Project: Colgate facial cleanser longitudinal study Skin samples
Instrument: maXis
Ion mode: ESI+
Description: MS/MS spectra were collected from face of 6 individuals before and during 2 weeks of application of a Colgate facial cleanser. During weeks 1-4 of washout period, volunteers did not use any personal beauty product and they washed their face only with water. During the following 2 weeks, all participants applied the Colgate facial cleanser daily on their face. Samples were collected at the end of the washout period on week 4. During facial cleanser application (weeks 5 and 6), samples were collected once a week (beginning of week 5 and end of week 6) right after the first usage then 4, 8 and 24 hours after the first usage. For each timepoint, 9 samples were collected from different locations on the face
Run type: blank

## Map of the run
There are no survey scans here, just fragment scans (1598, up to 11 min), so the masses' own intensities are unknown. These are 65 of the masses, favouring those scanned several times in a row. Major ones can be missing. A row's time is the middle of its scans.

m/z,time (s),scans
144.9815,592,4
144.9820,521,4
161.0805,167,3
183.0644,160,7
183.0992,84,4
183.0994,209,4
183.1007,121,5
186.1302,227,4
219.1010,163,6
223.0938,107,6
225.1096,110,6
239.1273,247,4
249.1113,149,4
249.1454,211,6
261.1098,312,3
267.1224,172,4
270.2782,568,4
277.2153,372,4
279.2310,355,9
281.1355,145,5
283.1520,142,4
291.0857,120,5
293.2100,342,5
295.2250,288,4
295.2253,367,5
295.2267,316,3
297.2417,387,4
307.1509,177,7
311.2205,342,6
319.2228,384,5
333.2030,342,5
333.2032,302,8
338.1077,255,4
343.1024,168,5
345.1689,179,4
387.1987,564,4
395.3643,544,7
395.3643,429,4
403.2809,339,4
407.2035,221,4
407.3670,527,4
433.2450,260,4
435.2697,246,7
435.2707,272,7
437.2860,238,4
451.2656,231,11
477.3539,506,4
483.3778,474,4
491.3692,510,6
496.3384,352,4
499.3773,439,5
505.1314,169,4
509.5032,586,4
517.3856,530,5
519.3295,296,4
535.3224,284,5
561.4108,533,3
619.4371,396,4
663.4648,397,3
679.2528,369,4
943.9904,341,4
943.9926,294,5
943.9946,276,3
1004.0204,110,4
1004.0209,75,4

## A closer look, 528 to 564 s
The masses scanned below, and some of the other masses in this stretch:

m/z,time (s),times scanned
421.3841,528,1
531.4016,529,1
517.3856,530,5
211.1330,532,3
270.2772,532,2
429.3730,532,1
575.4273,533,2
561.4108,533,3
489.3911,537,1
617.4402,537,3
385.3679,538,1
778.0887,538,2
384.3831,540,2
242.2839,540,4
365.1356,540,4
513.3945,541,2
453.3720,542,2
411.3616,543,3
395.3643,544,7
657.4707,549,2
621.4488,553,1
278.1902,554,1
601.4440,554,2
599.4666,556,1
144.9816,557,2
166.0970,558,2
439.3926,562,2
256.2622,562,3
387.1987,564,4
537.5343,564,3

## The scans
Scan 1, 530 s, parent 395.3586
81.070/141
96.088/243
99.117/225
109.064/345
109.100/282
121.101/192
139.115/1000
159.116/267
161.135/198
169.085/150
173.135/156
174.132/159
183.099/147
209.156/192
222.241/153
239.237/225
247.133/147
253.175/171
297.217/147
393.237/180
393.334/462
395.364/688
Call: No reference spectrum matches. No confident formula. By mass alone: 121.101 C9H13+, 99.117 C7H15+, 81.070 C6H9+.

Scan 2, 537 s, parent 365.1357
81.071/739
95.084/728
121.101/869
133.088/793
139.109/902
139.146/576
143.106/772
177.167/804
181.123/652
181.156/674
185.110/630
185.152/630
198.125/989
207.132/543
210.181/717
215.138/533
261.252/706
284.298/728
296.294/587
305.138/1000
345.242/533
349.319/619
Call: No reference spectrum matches. No confident formula. By mass alone: 121.101 C9H13+, 81.071 C6H9+.

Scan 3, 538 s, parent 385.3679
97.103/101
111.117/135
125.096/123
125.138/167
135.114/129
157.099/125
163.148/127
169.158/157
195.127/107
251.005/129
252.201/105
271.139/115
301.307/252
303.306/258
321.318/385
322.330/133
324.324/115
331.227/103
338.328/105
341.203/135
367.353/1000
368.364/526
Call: Tentative composition C24H49O3+.

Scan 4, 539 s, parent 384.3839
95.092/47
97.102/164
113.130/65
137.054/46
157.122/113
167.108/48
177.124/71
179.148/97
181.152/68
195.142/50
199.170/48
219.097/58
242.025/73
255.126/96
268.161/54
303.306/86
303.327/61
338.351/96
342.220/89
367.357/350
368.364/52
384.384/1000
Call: A weak lead: FA 24:1, C24H46O2, [M+NH4]+.

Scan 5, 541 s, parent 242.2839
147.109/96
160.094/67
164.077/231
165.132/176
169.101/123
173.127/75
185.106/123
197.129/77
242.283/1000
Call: Tentative composition C16H36N+.

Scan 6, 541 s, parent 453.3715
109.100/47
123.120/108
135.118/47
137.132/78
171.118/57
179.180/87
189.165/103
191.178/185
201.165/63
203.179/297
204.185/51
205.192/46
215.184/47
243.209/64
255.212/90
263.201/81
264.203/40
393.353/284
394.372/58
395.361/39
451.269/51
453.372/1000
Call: The ion is C31H49O2+. This scan alone may not settle the call.
Peak formulas, by exact mass: 453.372 precursor | 393.353 C29H45+ (C2H4O2 lost) | 263.201 C17H27O2+ | 255.212 C19H27+ | 243.209 C18H27+ | 203.179 C15H23+ | 201.165 C15H21+ | 191.178 C14H23+ | 189.165 C14H21+ | 179.180 C13H23+ | 171.118 C13H15+ | 137.132 C10H17+ | 135.118 C10H15+ | 109.100 C8H13+

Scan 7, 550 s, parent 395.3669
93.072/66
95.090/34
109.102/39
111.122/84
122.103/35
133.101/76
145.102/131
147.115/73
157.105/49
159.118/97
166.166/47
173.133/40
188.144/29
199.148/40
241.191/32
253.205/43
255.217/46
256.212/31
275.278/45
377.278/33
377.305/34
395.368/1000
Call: Tentative composition C29H47+.

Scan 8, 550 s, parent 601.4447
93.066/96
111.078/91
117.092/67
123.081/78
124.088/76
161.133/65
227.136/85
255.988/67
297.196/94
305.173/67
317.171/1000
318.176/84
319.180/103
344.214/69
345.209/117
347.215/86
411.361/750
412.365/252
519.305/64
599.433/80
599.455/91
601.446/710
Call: Tentative composition C37H61O6+.

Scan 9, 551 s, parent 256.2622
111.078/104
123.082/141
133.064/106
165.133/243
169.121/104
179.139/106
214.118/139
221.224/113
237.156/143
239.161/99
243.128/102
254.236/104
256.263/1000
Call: Tentative composition C16H34NO+. This scan alone may not settle the call.

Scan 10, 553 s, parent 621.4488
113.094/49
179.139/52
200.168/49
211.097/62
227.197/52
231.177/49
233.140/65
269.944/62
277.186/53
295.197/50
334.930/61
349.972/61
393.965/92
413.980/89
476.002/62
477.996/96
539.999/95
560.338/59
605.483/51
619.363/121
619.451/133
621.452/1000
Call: Tentative composition C38H62NaO5+. Another ion of the same compound would help confirm this.

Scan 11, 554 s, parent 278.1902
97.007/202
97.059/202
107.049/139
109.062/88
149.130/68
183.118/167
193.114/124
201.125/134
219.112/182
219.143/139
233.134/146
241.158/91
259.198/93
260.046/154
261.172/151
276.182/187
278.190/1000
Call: The ion is C20H24N+. This scan alone may not settle the call.

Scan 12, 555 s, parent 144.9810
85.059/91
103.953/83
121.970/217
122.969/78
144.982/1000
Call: Likely inorganic or metal-containing ion.

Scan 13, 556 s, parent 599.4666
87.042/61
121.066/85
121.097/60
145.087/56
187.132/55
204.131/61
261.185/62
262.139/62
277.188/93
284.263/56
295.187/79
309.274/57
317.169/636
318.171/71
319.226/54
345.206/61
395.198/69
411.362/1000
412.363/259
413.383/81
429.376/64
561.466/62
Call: Tentative composition C38H63O5+. This scan alone may not settle the call.
Ranked candidates for C38H62O5 [M+H]+: CCC(CCC(C)C1CCC2C3C(=O)C=C4CC(OC(=O)CCCCCCCC(=O)O)CCC4(C)C3CCC12C)C(C)C (in silico) (0.10) | none of these (0.90)
Peak formulas, by exact mass: 411.362 C29H47O+ | 345.206 C21H29O4+ | 319.226 C20H31O3+ | 261.185 C17H25O2+ | 187.132 C10H19O3+ | 145.087 C7H13O3+ | 121.066 C8H9O+

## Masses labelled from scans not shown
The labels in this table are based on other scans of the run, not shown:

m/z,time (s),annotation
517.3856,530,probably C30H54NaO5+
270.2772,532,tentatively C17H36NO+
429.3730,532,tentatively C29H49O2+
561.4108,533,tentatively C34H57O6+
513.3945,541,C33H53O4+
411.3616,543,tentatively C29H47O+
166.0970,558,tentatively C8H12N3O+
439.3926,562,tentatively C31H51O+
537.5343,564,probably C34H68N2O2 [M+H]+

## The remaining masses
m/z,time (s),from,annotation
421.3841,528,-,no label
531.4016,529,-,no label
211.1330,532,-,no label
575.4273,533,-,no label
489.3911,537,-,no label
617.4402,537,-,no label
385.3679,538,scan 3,tentatively C24H49O3+
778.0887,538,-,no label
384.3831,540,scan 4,"tentatively FA 24:1, C24H46O2 [M+NH4]+"
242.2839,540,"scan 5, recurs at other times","tentatively C16H36N+ (perhaps background, or a peak's tail)"
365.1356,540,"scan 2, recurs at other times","no label (perhaps background, or a peak's tail)"
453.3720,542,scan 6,probably C31H49O2+
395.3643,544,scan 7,tentatively C29H47+
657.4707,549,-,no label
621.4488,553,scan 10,tentatively C38H62NaO5+
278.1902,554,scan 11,probably C20H24N+
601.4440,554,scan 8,tentatively C37H61O6+
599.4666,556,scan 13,tentatively C38H63O5+
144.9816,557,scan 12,probably an inorganic or metal-containing ion
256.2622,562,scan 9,tentatively C16H34NO+
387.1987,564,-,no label